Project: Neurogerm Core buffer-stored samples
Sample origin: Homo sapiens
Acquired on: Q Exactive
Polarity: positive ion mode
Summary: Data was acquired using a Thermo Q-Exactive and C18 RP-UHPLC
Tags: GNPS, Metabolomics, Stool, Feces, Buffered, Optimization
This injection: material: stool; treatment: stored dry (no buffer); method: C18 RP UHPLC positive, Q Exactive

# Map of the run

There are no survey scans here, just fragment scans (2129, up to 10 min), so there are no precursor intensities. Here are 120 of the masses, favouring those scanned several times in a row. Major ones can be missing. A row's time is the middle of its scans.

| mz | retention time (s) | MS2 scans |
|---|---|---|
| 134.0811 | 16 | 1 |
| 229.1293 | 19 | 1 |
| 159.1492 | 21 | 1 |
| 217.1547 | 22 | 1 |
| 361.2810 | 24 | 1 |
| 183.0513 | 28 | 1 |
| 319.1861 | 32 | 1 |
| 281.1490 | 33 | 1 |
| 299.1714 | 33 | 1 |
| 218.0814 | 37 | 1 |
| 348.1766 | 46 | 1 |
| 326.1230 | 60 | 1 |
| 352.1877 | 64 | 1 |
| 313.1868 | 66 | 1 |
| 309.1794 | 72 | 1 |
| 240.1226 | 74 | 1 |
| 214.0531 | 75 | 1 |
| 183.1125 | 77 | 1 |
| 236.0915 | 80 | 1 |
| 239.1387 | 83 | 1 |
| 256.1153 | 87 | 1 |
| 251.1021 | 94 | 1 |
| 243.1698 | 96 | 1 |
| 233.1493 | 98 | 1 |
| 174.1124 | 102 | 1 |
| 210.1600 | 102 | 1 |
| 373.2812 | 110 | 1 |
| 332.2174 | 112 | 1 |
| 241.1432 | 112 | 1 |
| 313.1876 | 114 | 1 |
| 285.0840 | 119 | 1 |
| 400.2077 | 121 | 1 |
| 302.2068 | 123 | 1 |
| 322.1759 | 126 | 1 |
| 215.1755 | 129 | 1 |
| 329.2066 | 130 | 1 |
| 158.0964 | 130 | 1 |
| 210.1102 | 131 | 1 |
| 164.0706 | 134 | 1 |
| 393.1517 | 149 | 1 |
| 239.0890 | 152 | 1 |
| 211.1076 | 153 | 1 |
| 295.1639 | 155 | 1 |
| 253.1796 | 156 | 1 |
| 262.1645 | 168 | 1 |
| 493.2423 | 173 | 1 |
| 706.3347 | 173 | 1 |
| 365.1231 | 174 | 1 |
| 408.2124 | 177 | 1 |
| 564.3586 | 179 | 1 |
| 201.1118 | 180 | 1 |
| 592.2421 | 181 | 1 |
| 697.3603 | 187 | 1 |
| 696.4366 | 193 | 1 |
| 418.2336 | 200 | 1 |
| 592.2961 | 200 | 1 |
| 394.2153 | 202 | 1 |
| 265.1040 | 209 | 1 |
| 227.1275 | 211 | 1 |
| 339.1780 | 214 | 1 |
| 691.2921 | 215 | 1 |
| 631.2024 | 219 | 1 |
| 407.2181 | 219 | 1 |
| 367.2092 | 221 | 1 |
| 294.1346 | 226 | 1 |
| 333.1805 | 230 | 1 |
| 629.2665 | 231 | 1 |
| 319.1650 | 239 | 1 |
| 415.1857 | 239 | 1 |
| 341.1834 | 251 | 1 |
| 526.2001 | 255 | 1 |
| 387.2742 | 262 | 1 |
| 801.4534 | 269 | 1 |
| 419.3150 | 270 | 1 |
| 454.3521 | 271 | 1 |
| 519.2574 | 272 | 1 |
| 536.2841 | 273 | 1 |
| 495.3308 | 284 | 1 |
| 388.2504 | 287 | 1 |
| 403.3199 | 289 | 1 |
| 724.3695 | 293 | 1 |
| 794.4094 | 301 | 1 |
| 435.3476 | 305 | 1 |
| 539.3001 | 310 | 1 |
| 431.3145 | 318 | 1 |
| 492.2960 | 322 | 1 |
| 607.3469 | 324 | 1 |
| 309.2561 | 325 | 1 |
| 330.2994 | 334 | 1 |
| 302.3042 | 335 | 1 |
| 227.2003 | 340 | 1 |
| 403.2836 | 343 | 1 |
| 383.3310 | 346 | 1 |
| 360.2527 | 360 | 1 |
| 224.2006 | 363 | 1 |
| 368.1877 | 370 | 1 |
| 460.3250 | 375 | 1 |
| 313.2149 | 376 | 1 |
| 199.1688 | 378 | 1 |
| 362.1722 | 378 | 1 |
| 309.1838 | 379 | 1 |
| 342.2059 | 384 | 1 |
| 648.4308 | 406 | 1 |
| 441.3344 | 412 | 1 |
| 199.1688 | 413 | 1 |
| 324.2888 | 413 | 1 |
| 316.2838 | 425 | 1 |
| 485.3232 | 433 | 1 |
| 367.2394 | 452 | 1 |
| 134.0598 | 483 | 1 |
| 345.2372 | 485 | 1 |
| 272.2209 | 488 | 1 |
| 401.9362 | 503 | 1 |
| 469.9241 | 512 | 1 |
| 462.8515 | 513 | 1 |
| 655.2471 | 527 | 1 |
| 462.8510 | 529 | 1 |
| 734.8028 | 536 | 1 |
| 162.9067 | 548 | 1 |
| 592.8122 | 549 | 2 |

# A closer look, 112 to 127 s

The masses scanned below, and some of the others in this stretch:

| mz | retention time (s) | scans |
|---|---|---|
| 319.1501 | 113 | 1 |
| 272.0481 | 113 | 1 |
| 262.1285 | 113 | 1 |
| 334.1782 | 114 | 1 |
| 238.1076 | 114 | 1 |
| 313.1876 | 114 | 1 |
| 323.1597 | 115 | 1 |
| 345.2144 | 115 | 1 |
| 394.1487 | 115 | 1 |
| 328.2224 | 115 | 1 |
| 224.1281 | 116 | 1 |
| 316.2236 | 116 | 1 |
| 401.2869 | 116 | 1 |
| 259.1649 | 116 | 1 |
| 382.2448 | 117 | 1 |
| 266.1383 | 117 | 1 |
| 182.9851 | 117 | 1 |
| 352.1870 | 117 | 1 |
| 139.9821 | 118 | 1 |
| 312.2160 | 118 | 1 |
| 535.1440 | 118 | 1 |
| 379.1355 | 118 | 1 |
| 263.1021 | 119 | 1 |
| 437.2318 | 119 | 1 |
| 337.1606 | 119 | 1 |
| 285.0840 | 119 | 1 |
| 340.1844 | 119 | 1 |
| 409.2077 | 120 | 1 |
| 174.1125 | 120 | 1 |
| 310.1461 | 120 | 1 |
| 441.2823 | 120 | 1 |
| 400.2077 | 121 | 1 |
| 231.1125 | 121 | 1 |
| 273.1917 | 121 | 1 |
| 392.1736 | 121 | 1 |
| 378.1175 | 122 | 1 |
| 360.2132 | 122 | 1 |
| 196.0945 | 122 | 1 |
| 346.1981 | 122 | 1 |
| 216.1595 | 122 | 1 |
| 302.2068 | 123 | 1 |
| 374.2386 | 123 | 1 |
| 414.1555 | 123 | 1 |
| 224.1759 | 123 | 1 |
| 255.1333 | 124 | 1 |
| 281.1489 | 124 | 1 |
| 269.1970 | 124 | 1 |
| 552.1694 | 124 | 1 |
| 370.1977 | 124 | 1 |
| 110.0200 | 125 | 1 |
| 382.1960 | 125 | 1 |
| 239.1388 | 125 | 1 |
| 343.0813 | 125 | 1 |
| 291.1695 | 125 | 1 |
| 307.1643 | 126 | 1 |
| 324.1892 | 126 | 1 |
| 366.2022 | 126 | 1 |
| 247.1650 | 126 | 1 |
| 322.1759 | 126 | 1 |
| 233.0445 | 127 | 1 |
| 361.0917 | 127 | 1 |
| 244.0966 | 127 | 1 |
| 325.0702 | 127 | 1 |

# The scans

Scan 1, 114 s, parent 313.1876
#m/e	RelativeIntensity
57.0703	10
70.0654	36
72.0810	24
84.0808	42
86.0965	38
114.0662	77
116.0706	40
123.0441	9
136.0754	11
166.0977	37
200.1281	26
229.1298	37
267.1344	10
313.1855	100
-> Small ions: 123.0441 C7H7O2+, 116.0706 C5H10NO2+, 114.0662 C4H8N3O+, 86.0965 C5H12N+, 84.0808 C5H10N+, 72.0810 C4H10N+, 70.0654 C4H8N+, 57.0703 C4H9+. Often a marker: 86.0965 (leucine or isoleucine immonium), 84.0808 (lysine or pipecolate immonium), 70.0654 (proline immonium); isomers are possible. Tentative formulas, best first: C14H25N4O4+, score 0.08. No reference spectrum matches.

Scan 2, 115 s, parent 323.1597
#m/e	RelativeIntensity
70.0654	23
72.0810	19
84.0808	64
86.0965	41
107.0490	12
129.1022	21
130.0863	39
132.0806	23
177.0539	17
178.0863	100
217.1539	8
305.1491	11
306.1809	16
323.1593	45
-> C16H23N2O5+; most likely C16H22N2O5 as [M+H]+. No structure assigned. Class: Carboxylic acids and derivatives.
Structure candidates for C16H22N2O5 [M+H]+, most likely first:
  CC(C)C(NC(=O)C(Cc1ccccc1)NCC(=O)O)C(=O)O (in silico) (17%)
  CC(C)C(NC(=O)CNC(Cc1ccccc1)C(=O)O)C(=O)O (6%)
  CC(C)C(NC(=O)C(N)C(Cc1ccccc1)C(=O)O)C(=O)O (4%)
  none of these (73%)
Assigned peaks:
  m/z 70.0654 C4H8N+
  m/z 72.0810 C4H10N+
  m/z 84.0808 C5H10N+
  m/z 86.0965 C5H12N+
  m/z 107.0490 C7H7O+
  m/z 129.1022 C6H13N2O+
  m/z 130.0863 C6H12NO2+
  m/z 132.0806 C9H10N+
  m/z 177.0539 C10H9O3+
  m/z 178.0863 C10H12NO2+
  m/z 305.1491 C16H21N2O4+ (loss of H2O)
  m/z 323.1593 precursor

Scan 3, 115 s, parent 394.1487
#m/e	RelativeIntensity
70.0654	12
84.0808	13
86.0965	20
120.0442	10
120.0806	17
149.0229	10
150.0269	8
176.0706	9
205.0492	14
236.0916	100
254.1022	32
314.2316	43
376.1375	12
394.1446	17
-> Ion formula probably C19H24NO8+.
Assigned peaks:
  m/z 70.0654 C4H8N+
  m/z 84.0808 C5H10N+
  m/z 86.0965 C5H12N+
  m/z 120.0442 C7H6NO+
  m/z 120.0806 C8H10N+
  m/z 149.0229 C8H5O3+
  m/z 176.0706 C10H10NO2+
  m/z 205.0492 C11H9O4+
  m/z 236.0916 C12H14NO4+
  m/z 254.1022 C12H16NO5+
  m/z 376.1375 C19H22NO7+ (loss of H2O)

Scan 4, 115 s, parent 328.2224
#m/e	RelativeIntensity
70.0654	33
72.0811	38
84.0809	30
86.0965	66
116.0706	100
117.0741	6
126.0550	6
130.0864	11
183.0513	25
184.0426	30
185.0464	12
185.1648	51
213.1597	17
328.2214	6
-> C16H30N3O4+; most likely C16H29N3O4 as [M+H]+. No structure assigned. Class: Carboxylic acids and derivatives.
Structure candidates for C16H29N3O4 [M+H]+, most likely first:
  Ile-Val-Pro, CCC(C)C(N)C(=O)NC(C(=O)N1CCCC1C(=O)O)C(C)C (10%)
  Val-Ile-Pro, CCC(C)C(NC(=O)C(N)C(C)C)C(=O)N1CCCC1C(=O)O (8%)
  Leu-Val-Pro, CC(C)CC(N)C(=O)NC(C(=O)N1CCCC1C(=O)O)C(C)C (6%)
  Val-Leu-Pro, CC(C)CC(NC(=O)C(N)C(C)C)C(=O)N1CCCC1C(=O)O (4%)
  none of these (72%)
Assigned peaks:
  m/z 70.0654 C4H8N+
  m/z 72.0811 C4H10N+
  m/z 84.0809 C5H10N+
  m/z 86.0965 C5H12N+
  m/z 116.0706 C5H10NO2+
  m/z 126.0550 C6H8NO2+
  m/z 130.0864 C6H12NO2+
  m/z 185.1648 C10H21N2O+
  m/z 213.1597 C11H21N2O2+
  m/z 328.2214 precursor

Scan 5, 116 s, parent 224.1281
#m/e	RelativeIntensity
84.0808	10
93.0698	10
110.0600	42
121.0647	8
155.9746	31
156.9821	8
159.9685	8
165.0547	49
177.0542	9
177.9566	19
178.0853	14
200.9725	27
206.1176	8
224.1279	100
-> Ion formula probably C12H18NO3+.
Assigned peaks:
  m/z 84.0808 C5H10N+
  m/z 93.0698 C7H9+
  m/z 110.0600 C6H8NO+
  m/z 121.0647 C8H9O+
  m/z 165.0547 C9H9O3+ (loss of C3H9N)
  m/z 178.0853 C10H12NO2+ (loss of C2H6O)
  m/z 206.1176 C12H16NO2+ (loss of H2O)
  m/z 224.1279 precursor

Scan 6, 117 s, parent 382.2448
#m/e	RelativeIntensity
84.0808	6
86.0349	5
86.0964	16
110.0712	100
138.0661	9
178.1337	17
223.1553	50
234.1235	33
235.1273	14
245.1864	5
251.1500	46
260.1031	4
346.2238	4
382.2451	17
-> C18H32N5O4+; most likely C18H31N5O4 as [M+H]+. No structure assigned. Class: Polypeptides.
Structure candidates for C18H31N5O4 [M+H]+, most likely first:
  CC(C)CC(NC(=O)C(CC(C)C)NC(=O)C(N)Cc1cnc[nH]1)C(=O)O (16%)
  CCC(C)C(NC(=O)C(CC(C)C)NC(=O)C(N)Cc1cnc[nH]1)C(=O)O (8%)
  CCC(C)C(NC(=O)C(NC(=O)C(N)Cc1cnc[nH]1)C(C)CC)C(=O)O (8%)
  CCC(C)C(NC(=O)C(N)Cc1cnc[nH]1)C(=O)NC(CC(C)C)C(=O)O (6%)
  none of these (62%)
Assigned peaks:
  m/z 84.0808 C5H10N+
  m/z 86.0964 C5H12N+
  m/z 110.0712 C5H8N3+
  m/z 138.0661 C6H8N3O+
  m/z 178.1337 C10H16N3+
  m/z 223.1553 C11H19N4O+
  m/z 234.1235 C12H16N3O2+
  m/z 245.1864 C12H25N2O3+
  m/z 251.1500 C12H19N4O2+
  m/z 346.2238 C18H28N5O2+ (loss of 2 H2O)
  m/z 382.2451 precursor

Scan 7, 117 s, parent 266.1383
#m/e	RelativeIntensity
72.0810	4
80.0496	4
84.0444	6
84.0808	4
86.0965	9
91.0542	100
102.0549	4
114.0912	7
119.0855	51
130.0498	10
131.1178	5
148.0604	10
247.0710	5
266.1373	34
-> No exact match. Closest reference: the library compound, CC(Cc1ccccc1)NCC(O)C(O)C(O)CO ([M+H]+ 270.1700), shifted by -4.0313 (-H4). Ion C14H20NO4+, neutral C14H19NO4. The link is tentative.
Assigned peaks:
  m/z 91.0542 C7H7+
  m/z 119.0855 C9H11+
  m/z 130.0498 C5H8NO3+
  m/z 148.0604 C5H10NO4+
  m/z 266.1373 precursor

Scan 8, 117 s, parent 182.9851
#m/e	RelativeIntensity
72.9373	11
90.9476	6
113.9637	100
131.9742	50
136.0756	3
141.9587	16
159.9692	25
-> Likely inorganic or metal-containing ion.

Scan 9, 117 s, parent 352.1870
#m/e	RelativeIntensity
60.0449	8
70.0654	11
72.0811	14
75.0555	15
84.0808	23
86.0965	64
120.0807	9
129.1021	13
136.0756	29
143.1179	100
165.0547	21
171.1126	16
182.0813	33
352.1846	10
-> C17H26N3O5+; most likely C17H25N3O5 as [M+H]+. No structure assigned.
Structure candidates for C17H25N3O5 [M+H]+, most likely first:
  Gly-Leu-Tyr, CC(C)CC(NC(=O)CN)C(=O)NC(Cc1ccc(O)cc1)C(=O)O (7%)
  Gly-Ile-Tyr, CCC(C)C(NC(=O)CN)C(=O)NC(Cc1ccc(O)cc1)C(=O)O (6%)
  Ile-Gly-Tyr, CCC(C)C(N)C(=O)NCC(=O)NC(Cc1ccc(O)cc1)C(=O)O (6%)
  Leu-Gly-Tyr, CC(C)CC(N)C(=O)NCC(=O)NC(Cc1ccc(O)cc1)C(=O)O (5%)
  none of these (76%)
Assigned peaks:
  m/z 60.0449 C2H6NO+
  m/z 70.0654 C4H8N+
  m/z 72.0811 C4H10N+
  m/z 75.0555 C2H7N2O+
  m/z 84.0808 C5H10N+
  m/z 86.0965 C5H12N+
  m/z 120.0807 C8H10N+
  m/z 129.1021 C6H13N2O+
  m/z 136.0756 C8H10NO+
  m/z 143.1179 C7H15N2O+
  m/z 165.0547 C9H9O3+
  m/z 171.1126 C8H15N2O2+
  m/z 182.0813 C9H12NO3+
  m/z 352.1846 precursor

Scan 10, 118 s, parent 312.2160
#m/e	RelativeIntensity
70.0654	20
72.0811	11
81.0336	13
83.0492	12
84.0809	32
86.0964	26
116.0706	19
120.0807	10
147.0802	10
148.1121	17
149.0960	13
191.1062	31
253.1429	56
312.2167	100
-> C17H30NO4+; most likely C17H30NO4 as [M]+. No structure assigned.
Assigned peaks:
  m/z 70.0654 C4H8N+
  m/z 72.0811 C4H10N+
  m/z 81.0336 C5H5O+
  m/z 83.0492 C5H7O+
  m/z 84.0809 C5H10N+
  m/z 86.0964 C5H12N+
  m/z 116.0706 C5H10NO2+
  m/z 120.0807 C8H10N+
  m/z 147.0802 C10H11O+
  m/z 148.1121 C10H14N+
  m/z 149.0960 C10H13O+
  m/z 253.1429 C14H21O4+ (loss of C3H9N)
  m/z 312.2167 precursor

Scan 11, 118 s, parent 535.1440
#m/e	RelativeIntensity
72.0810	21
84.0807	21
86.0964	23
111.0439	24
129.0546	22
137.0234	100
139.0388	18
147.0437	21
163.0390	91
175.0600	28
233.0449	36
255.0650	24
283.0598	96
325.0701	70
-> Small ions: 129.0546 C6H9O3+, 86.0964 C5H12N+, 84.0807 C5H10N+, 72.0810 C4H10N+. Often a marker: 86.0964 (leucine or isoleucine immonium), 84.0807 (lysine or pipecolate immonium); isomers are possible. No confident formula. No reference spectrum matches.

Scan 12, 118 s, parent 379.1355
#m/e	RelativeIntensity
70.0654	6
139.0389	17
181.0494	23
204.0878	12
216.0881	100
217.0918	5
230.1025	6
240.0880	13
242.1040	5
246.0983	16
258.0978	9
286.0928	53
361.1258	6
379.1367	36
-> C15H19N6O6+; most likely C15H18N6O6 as [M+H]+. No structure assigned.
Structure candidates for C15H18N6O6 [M+H]+, most likely first:
  COC(=O)NC(C(=O)O)C(O)Cc1c(C)nc2n(C)c3nc[nH]c3c(=O)n12 (in silico) (22%)
  none of these (78%)
Assigned peaks:
  m/z 70.0654 C4H8N+
  m/z 139.0389 C7H7O3+
  m/z 181.0494 C9H9O4+
  m/z 204.0878 C9H10N5O+
  m/z 216.0881 C10H10N5O+
  m/z 240.0880 C12H10N5O+
  m/z 242.1040 C12H12N5O+
  m/z 286.0928 C13H12N5O3+ (loss of C2H7NO3)
  m/z 361.1258 C15H17N6O5+ (loss of H2O)
  m/z 379.1367 precursor

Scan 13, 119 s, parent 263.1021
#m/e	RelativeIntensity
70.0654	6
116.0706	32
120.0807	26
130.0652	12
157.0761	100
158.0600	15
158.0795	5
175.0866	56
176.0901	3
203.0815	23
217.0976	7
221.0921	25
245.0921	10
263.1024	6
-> C13H15N2O4+; most likely C13H14N2O4 as [M+H]+. No structure assigned. Class: Indoles and derivatives.
Structure candidates for C13H14N2O4 [M+H]+, most likely first:
  CC(=O)N1C(C(=O)O)CC2(O)c3ccccc3NC12 (40%)
  2-acetamido-3-(2-oxo-1,3-dihydroindol-3-yl)propanoic acid, CC(=O)NC(CC1C(=O)Nc2ccccc21)C(=O)O (16%)
  none of these (44%)
Assigned peaks:
  m/z 70.0654 C4H8N+
  m/z 116.0706 C5H10NO2+
  m/z 120.0807 C8H10N+
  m/z 130.0652 C9H8N+
  m/z 157.0761 C10H9N2+
  m/z 158.0600 C10H8NO+
  m/z 175.0866 C10H11N2O+ (loss of C3H4O3)
  m/z 203.0815 C11H11N2O2+ (loss of C2H4O2)
  m/z 217.0976 C12H13N2O2+ (loss of CH2O2)
  m/z 221.0921 C11H13N2O3+ (loss of C2H2O)
  m/z 245.0921 C13H13N2O3+ (loss of H2O)
  m/z 263.1024 precursor

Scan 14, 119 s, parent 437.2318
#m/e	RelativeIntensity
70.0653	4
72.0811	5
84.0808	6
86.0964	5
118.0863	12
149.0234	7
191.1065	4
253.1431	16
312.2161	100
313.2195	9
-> Small ions: 118.0863 C5H12NO2+, 84.0808 C5H10N+. No confident formula. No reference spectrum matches.

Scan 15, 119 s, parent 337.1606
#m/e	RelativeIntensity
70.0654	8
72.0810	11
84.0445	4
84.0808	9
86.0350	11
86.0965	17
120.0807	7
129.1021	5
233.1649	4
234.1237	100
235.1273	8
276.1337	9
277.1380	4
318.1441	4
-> Likely metal adduct ion.

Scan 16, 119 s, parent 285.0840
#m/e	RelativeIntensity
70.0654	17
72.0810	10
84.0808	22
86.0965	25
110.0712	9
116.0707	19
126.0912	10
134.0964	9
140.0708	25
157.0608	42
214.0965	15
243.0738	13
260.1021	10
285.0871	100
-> Comes out with scan 13, and together they fit one molecule, C13H14N2O4, as [M+H]+ there and [M+Na]+ here. From this scan alone: Precursor loses C2H2O to 243.0738. Small ions: 157.0608 C6H9N2O3+, 140.0708 C7H10NO2+, 134.0964 C9H12N+, 116.0707 C5H10NO2+, 110.0712 C5H8N3+, 86.0965 C5H12N+, 84.0808 C5H10N+, 72.0810 C4H10N+, 70.0654 C4H8N+. Often a marker: 110.0712 (histidine immonium), 86.0965 (leucine or isoleucine immonium), 84.0808 (lysine or pipecolate immonium); isomers are possible. No confident formula. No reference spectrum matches.

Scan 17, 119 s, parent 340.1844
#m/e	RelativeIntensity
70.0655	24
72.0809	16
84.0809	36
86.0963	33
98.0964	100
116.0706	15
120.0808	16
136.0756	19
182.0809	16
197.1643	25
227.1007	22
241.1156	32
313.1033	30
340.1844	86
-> Ion formula probably C14H27N3NaO5+. The call may need more than this one scan.
Assigned peaks:
  m/z 70.0655 C4H8N+
  m/z 72.0809 C4H10N+
  m/z 84.0809 C5H10N+
  m/z 86.0963 C5H12N+
  m/z 98.0964 C6H12N+
  m/z 116.0706 C5H10NO2+
  m/z 120.0808 C8H10N+
  m/z 136.0756 C8H10NO+
  m/z 182.0809 C9H12NO3+
  m/z 197.1643 C11H21N2O+
  m/z 227.1007 C8H16N2NaO4+
  m/z 241.1156 C9H18N2NaO4+ (loss of C5H9NO)
  m/z 340.1844 precursor

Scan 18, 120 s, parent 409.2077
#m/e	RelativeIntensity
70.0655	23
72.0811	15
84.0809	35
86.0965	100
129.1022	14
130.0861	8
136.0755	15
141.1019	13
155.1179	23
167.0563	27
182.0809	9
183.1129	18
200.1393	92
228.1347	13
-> Tentatively Asn-Ile-Tyr, CCC(C)C(NC(=O)C(N)CC(N)=O)C(=O)NC(Cc1ccc(O)cc1)C(=O)O or a related isomer (C19H28N4O6, [M+H]+). Class: Polypeptides.
Structure candidates for C19H28N4O6 [M+H]+, most likely first:
  Asn-Ile-Tyr, CCC(C)C(NC(=O)C(N)CC(N)=O)C(=O)NC(Cc1ccc(O)cc1)C(=O)O (18%)
  Asn-Leu-Tyr, CC(C)CC(NC(=O)C(N)CC(N)=O)C(=O)NC(Cc1ccc(O)cc1)C(=O)O (4%)
  Ile-Asn-Tyr, CCC(C)C(N)C(=O)NC(CC(N)=O)C(=O)NC(Cc1ccc(O)cc1)C(=O)O (4%)
  none of these (74%)
Assigned peaks:
  m/z 70.0655 C4H8N+
  m/z 72.0811 C4H10N+
  m/z 84.0809 C5H10N+
  m/z 86.0965 C5H12N+
  m/z 129.1022 C6H13N2O+
  m/z 130.0861 C6H12NO2+
  m/z 136.0755 C8H10NO+
  m/z 141.1019 C7H13N2O+
  m/z 155.1179 C8H15N2O+
  m/z 167.0563 C6H7N4O2+
  m/z 182.0809 C9H12NO3+
  m/z 183.1129 C9H15N2O2+
  m/z 200.1393 C9H18N3O2+
  m/z 228.1347 C10H18N3O3+

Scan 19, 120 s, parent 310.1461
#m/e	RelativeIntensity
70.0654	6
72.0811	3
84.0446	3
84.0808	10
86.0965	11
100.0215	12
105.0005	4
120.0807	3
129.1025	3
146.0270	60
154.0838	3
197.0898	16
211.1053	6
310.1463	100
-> Small ions: 120.0807 C8H10N+, 86.0965 C5H12N+, 84.0808 C5H10N+, 72.0811 C4H10N+, 70.0654 C4H8N+. Often a marker: 86.0965 (leucine or isoleucine immonium), 84.0808 (lysine or pipecolate immonium); isomers are possible. Tentative formulas, best first: C16H24NO3S+, score 0.49. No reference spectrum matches.

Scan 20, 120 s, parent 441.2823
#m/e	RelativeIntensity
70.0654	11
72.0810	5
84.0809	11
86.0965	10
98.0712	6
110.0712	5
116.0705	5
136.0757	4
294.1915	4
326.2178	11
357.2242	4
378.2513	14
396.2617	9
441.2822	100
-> Precursor loses CH3NO to 396.2617. Small ions: 136.0757 C8H10NO+, 116.0705 C5H10NO2+, 110.0712 C5H8N3+, 98.0712 C4H8N3+, 86.0965 C5H12N+, 84.0809 C5H10N+, 72.0810 C4H10N+, 70.0654 C4H8N+. Often a marker: 136.0757 (tyrosine immonium), 110.0712 (histidine immonium), 86.0965 (leucine or isoleucine immonium); isomers are possible. Tentative formulas, best first: C20H37N6O5+, score 0.14. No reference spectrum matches.

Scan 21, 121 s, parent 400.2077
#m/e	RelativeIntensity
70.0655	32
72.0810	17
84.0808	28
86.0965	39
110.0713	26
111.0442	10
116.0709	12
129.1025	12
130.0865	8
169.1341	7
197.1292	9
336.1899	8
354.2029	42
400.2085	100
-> Precursor loses CH2O2 to 354.2029, C8H13NO5 to 197.1292. Tentative formulas, best first: C18H30N3O7+, score 0.74; C19H34N3O2S2+, score 0.26. Top candidate: [M+H]+ of C18H29N3O7. Assuming C18H30N3O7+: assigned product ions: 354.2029 C17H28N3O5+, 336.1899 C17H26N3O4+, 197.1292 C10H17N2O2+, 169.1341 C9H17N2O+, 130.0865 C6H12NO2+, 129.1025 C6H13N2O+, 116.0709 C5H10NO2+, 111.0442 C6H7O2+, 110.0713 C5H8N3+, 86.0965 C5H12N+, 84.0808 C5H10N+, 72.0810 C4H10N+, 70.0655 C4H8N+. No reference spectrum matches.

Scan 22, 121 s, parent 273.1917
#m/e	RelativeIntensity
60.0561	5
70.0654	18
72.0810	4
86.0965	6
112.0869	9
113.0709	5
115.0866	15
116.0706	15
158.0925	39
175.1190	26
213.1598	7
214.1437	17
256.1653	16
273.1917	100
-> Arg-C6:0, C12H24N4O3, [M+H]+, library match (level 2). SMILES C(CCCN=C(N)N)(NC(=O)CCCCC)C(=O)O.
Assigned peaks:
  m/z 70.0654 C4H8N+
  m/z 72.0810 C4H10N+
  m/z 112.0869 C5H10N3+
  m/z 113.0709 C5H9N2O+
  m/z 115.0866 C5H11N2O+
  m/z 116.0706 C5H10NO2+
  m/z 158.0925 C6H12N3O2+
  m/z 175.1190 C6H15N4O2+ (loss of C6H10O)
  m/z 213.1598 C11H21N2O2+ (loss of CH4N2O)
  m/z 214.1437 C11H20NO3+ (loss of CH5N3)
  m/z 256.1653 C12H22N3O3+ (loss of NH3)
  m/z 273.1917 precursor

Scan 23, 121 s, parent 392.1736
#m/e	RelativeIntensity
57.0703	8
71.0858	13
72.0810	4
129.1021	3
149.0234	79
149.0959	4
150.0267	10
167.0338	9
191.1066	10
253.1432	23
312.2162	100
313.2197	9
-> Precursor loses SO3 to 312.2162. Small ions: 71.0858 C5H11+, 57.0703 C4H9+. Tentative formulas, best first: C17H30NO7S+, score 0.31. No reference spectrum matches.

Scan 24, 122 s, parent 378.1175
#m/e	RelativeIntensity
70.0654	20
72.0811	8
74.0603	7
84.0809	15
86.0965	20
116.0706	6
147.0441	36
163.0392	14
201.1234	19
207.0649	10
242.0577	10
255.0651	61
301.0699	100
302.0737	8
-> Ion formula C18H20NO8+; adduct and structure open.
Assigned peaks:
  m/z 147.0441 C9H7O2+
  m/z 163.0392 C9H7O3+
  m/z 207.0649 C11H11O4+
  m/z 255.0651 C15H11O4+
  m/z 301.0699 C16H13O6+ (loss of C2H7NO2)

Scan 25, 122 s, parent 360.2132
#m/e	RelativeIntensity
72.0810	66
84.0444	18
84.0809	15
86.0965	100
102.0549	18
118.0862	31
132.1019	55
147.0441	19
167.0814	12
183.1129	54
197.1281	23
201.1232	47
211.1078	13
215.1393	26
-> Tentatively Glu-Val-Ile, CCC(C)C(NC(=O)C(NC(=O)C(N)CCC(=O)O)C(C)C)C(=O)O or a related isomer (C16H29N3O6, [M+H]+).
Structure candidates for C16H29N3O6 [M+H]+, most likely first:
  Glu-Val-Ile, CCC(C)C(NC(=O)C(NC(=O)C(N)CCC(=O)O)C(C)C)C(=O)O (25%)
  Glu-Val-Leu, CC(C)CC(NC(=O)C(NC(=O)C(N)CCC(=O)O)C(C)C)C(=O)O (13%)
  none of these (62%)
Assigned peaks:
  m/z 72.0810 C4H10N+
  m/z 84.0444 C4H6NO+
  m/z 84.0809 C5H10N+
  m/z 86.0965 C5H12N+
  m/z 102.0549 C4H8NO2+
  m/z 118.0862 C5H12NO2+
  m/z 132.1019 C6H14NO2+
  m/z 147.0441 C9H7O2+
  m/z 167.0814 C8H11N2O2+
  m/z 183.1129 C9H15N2O2+
  m/z 197.1281 C10H17N2O2+
  m/z 201.1232 C9H17N2O3+
  m/z 211.1078 C10H15N2O3+
  m/z 215.1393 C10H19N2O3+

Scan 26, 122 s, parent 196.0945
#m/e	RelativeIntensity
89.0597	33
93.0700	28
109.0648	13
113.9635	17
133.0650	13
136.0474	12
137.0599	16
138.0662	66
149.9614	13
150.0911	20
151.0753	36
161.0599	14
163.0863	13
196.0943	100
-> Ion formula probably C8H15NNaO3+. This ion alone may not settle the call.

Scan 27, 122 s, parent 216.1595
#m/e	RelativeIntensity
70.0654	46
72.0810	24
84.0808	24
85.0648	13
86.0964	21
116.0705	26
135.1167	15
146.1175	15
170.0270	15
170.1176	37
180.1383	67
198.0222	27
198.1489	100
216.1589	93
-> C11H22NO3+; most likely C11H21NO3 as [M+H]+. No structure assigned.
Assigned peaks:
  m/z 70.0654 C4H8N+
  m/z 72.0810 C4H10N+
  m/z 84.0808 C5H10N+
  m/z 85.0648 C5H9O+
  m/z 86.0964 C5H12N+
  m/z 116.0705 C5H10NO2+
  m/z 135.1167 C10H15+
  m/z 146.1175 C7H16NO2+ (loss of C4H6O)
  m/z 170.1176 C9H16NO2+ (loss of C2H6O)
  m/z 180.1383 C11H18NO+ (loss of 2 H2O)
  m/z 198.1489 C11H20NO2+ (loss of H2O)
  m/z 216.1589 precursor

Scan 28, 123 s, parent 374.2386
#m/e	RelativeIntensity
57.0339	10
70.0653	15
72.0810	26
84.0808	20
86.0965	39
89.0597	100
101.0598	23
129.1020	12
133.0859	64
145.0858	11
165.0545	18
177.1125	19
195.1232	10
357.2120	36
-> Ion formula C15H36NO9+; adduct and structure open.
Assigned peaks:
  m/z 57.0339 C3H5O+
  m/z 89.0597 C4H9O2+
  m/z 101.0598 C5H9O2+
  m/z 133.0859 C6H13O3+
  m/z 145.0858 C7H13O3+
  m/z 165.0545 C9H9O3+
  m/z 177.1125 C8H17O4+
  m/z 195.1232 C8H19O5+
  m/z 357.2120 C15H33O9+ (loss of NH3)

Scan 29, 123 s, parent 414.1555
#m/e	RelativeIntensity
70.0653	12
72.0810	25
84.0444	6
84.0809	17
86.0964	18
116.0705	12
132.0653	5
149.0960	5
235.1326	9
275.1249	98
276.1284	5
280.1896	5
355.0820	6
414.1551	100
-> Small ions: 132.0653 C5H10NO3+, 116.0705 C5H10NO2+, 86.0964 C5H12N+, 84.0809 C5H10N+, 84.0444 C4H6NO+, 72.0810 C4H10N+, 70.0653 C4H8N+. Often a marker: 86.0964 (leucine or isoleucine immonium), 84.0809 (lysine or pipecolate immonium); isomers are possible. No confident formula. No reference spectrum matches.

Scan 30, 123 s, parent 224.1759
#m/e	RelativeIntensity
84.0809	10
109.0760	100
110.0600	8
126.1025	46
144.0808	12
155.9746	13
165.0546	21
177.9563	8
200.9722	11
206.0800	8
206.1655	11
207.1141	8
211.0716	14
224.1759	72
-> C12H22N3O+; most likely C12H21N3O as [M+H]+. No structure assigned.
Assigned peaks:
  m/z 84.0809 C5H10N+
  m/z 109.0760 C6H9N2+
  m/z 110.0600 C6H8NO+
  m/z 126.1025 C6H12N3+ (loss of C6H10O)
  m/z 206.1655 C12H20N3+ (loss of H2O)
  m/z 224.1759 precursor

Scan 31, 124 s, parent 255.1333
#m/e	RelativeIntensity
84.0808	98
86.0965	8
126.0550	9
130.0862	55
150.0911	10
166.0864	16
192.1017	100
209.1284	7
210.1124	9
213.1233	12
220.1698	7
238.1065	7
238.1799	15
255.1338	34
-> C12H19N2O4+; most likely C12H18N2O4 as [M+H]+. No structure assigned. Class: Carboxylic acids and derivatives.
Structure candidates for C12H18N2O4 [M+H]+, most likely first:
  Pyridosine, Cc1cc(=O)c(O)cn1CCCCC(N)C(=O)O (27%)
  6-(2-acetyl-3-hydroxypyrrol-1-yl)-2-aminohexanoic acid, CC(=O)c1c(O)ccn1CCCCC(N)C(=O)O (3%)
  none of these (70%)
Assigned peaks:
  m/z 84.0808 C5H10N+
  m/z 86.0965 C5H12N+
  m/z 126.0550 C6H8NO2+
  m/z 130.0862 C6H12NO2+
  m/z 150.0911 C9H12NO+
  m/z 166.0864 C9H12NO2+ (loss of C3H7NO2)
  m/z 192.1017 C11H14NO2+ (loss of CH5NO2)
  m/z 209.1284 C11H17N2O2+ (loss of CH2O2)
  m/z 210.1124 C11H16NO3+ (loss of CH3NO)
  m/z 213.1233 C10H17N2O3+ (loss of C2H2O)
  m/z 238.1065 C12H16NO4+ (loss of NH3)
  m/z 255.1338 precursor

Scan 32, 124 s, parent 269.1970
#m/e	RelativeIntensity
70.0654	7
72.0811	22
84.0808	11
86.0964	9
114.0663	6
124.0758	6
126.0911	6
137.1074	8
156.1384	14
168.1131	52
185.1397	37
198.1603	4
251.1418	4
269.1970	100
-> Small ions: 156.1384 C9H18NO+, 137.1074 C8H13N2+, 124.0758 C7H10NO+, 86.0964 C5H12N+, 84.0808 C5H10N+, 72.0811 C4H10N+, 70.0654 C4H8N+. Often a marker: 86.0964 (leucine or isoleucine immonium), 84.0808 (lysine or pipecolate immonium); isomers are possible. Tentative formulas, best first: C13H25N4O2+, score 0.35. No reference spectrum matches.

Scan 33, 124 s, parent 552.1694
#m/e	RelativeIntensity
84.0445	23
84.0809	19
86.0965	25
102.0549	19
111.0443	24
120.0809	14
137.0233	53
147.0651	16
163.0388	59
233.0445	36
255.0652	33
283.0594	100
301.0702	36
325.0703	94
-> Ion formula probably C25H30NO13+.
Assigned peaks:
  m/z 111.0443 C6H7O2+
  m/z 137.0233 C7H5O3+
  m/z 147.0651 C6H11O4+
  m/z 163.0388 C9H7O3+
  m/z 233.0445 C12H9O5+
  m/z 255.0652 C15H11O4+
  m/z 283.0594 C16H11O5+
  m/z 301.0702 C16H13O6+
  m/z 325.0703 C18H13O6+

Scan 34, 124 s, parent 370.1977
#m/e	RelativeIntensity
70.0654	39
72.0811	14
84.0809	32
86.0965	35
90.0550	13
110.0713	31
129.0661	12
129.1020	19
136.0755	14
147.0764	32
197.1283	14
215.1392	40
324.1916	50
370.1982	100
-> Ion formula probably C17H28N3O6+. This ion alone may not settle the call.
Assigned peaks:
  m/z 70.0654 C4H8N+
  m/z 72.0811 C4H10N+
  m/z 84.0809 C5H10N+
  m/z 86.0965 C5H12N+
  m/z 90.0550 C3H8NO2+
  m/z 110.0713 C5H8N3+
  m/z 129.0661 C5H9N2O2+
  m/z 129.1020 C6H13N2O+
  m/z 136.0755 C8H10NO+
  m/z 147.0764 C5H11N2O3+
  m/z 197.1283 C10H17N2O2+
  m/z 215.1392 C10H19N2O3+
  m/z 324.1916 C16H26N3O4+ (loss of CH2O2)
  m/z 370.1982 precursor

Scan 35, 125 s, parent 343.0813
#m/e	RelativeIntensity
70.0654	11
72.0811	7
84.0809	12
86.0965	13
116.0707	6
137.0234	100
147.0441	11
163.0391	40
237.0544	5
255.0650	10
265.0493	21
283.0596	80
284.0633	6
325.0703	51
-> Precursor loses H2O to 325.0703, C2H4O2 to 283.0596. Small ions: 116.0707 C5H10NO2+, 86.0965 C5H12N+, 84.0809 C5H10N+, 72.0811 C4H10N+, 70.0654 C4H8N+. No confident formula. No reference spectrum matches.

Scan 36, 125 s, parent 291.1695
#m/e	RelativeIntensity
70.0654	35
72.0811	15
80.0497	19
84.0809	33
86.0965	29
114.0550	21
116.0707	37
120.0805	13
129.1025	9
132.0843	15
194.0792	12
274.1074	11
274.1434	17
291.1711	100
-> C16H23N2O3+; most likely C16H23N2O3 as [M]+. No structure assigned. Class: Carboxylic acids and derivatives.
Structure candidates for C16H23N2O3 [M]+, most likely first:
  O=C(O)C1CCCN1C(=O)CCCCC[n+]1ccccc1 (in silico) (22%)
  none of these (78%)
Assigned peaks:
  m/z 70.0654 C4H8N+
  m/z 72.0811 C4H10N+
  m/z 80.0497 C5H6N+
  m/z 84.0809 C5H10N+
  m/z 86.0965 C5H12N+
  m/z 114.0550 C5H8NO2+
  m/z 116.0707 C5H10NO2+
  m/z 120.0805 C8H10N+
  m/z 129.1025 C6H13N2O+
  m/z 274.1434 C16H20NO3+ (loss of NH3)
  m/z 291.1711 precursor

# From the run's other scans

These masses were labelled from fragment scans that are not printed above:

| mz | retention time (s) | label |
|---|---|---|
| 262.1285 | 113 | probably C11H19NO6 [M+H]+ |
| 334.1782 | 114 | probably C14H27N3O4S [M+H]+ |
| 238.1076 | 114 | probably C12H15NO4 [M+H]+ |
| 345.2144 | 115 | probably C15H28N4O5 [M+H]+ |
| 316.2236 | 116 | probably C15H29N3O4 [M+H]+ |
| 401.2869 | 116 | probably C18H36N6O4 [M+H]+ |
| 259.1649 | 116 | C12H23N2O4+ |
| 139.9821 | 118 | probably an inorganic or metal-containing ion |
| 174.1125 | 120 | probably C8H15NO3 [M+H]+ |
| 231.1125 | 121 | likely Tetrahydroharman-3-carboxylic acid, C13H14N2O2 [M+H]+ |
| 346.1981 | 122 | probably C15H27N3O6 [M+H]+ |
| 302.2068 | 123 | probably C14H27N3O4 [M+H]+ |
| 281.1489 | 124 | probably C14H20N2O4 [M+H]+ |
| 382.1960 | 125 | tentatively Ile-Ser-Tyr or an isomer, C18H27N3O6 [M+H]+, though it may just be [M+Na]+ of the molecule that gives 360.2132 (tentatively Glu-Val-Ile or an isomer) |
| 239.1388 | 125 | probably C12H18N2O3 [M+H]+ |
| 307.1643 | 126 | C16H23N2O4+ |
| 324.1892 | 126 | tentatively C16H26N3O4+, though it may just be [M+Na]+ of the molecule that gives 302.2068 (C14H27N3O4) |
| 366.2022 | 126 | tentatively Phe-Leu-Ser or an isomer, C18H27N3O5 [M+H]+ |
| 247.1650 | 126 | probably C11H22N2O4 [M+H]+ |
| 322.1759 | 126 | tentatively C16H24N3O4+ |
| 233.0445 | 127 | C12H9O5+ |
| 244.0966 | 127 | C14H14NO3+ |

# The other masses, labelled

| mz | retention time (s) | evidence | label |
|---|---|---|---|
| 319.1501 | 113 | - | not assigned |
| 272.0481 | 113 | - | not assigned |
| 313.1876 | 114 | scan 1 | not assigned |
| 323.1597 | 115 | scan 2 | probably C16H22N2O5 [M+H]+ |
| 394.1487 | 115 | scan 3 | tentatively C19H24NO8+ |
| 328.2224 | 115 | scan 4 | probably C16H29N3O4 [M+H]+ |
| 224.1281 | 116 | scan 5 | tentatively C12H18NO3+ |
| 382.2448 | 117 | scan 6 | probably C18H31N5O4 [M+H]+ |
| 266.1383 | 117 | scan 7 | probably C14H19NO4 [M+H]+ |
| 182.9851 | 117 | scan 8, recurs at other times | probably an inorganic or metal-containing ion (perhaps background, or a peak's tail) |
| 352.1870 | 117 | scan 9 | probably C17H25N3O5 [M+H]+ |
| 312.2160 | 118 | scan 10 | probably C17H30NO4 [M]+ |
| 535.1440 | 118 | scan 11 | not assigned |
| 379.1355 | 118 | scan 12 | probably C15H18N6O6 [M+H]+ |
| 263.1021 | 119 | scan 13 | probably C13H14N2O4 [M+H]+ |
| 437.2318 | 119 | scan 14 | not assigned |
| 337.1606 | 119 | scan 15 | probably a metal adduct ion |
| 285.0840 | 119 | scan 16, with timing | probably [M+Na]+ of the molecule that gives 263.1021 (C13H14N2O4) |
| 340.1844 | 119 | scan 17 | tentatively C14H27N3NaO5+ |
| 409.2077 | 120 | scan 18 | tentatively Asn-Ile-Tyr or an isomer, C19H28N4O6 [M+H]+ |
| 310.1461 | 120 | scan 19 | not assigned |
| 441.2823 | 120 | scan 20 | not assigned |
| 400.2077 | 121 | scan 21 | not assigned |
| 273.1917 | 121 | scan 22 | putatively Arg-C6:0, C12H24N4O3 [M+H]+ |
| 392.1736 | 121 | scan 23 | not assigned |
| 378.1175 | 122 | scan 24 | C18H20NO8+ |
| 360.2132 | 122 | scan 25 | tentatively Glu-Val-Ile or an isomer, C16H29N3O6 [M+H]+ |
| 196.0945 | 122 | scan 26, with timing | probably [M+Na]+ of the molecule that gives 174.1125 (C8H15NO3) |
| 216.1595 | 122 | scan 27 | probably C11H21NO3 [M+H]+ |
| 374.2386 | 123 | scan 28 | C15H36NO9+, in a PEG-type series, so probably a contaminant |
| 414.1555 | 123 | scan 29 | not assigned |
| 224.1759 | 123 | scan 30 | probably C12H21N3O [M+H]+ |
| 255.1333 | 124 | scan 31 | probably C12H18N2O4 [M+H]+ |
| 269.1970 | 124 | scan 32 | not assigned |
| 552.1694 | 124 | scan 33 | tentatively C25H30NO13+ |
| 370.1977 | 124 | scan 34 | tentatively C17H28N3O6+ |
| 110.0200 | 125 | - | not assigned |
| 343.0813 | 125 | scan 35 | not assigned |
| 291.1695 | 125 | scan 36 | probably C16H23N2O3 [M]+ |
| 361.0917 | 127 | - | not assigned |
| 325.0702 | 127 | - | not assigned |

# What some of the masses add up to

- At 119 s, 2 masses probably come from one molecule, C13H14N2O4: 263.1021 [M+H]+ and 285.0840 [M+Na]+.
- At 120 s, 2 masses probably come from one molecule, C8H15NO3: 174.1125 [M+H]+ and 196.0945 [M+Na]+.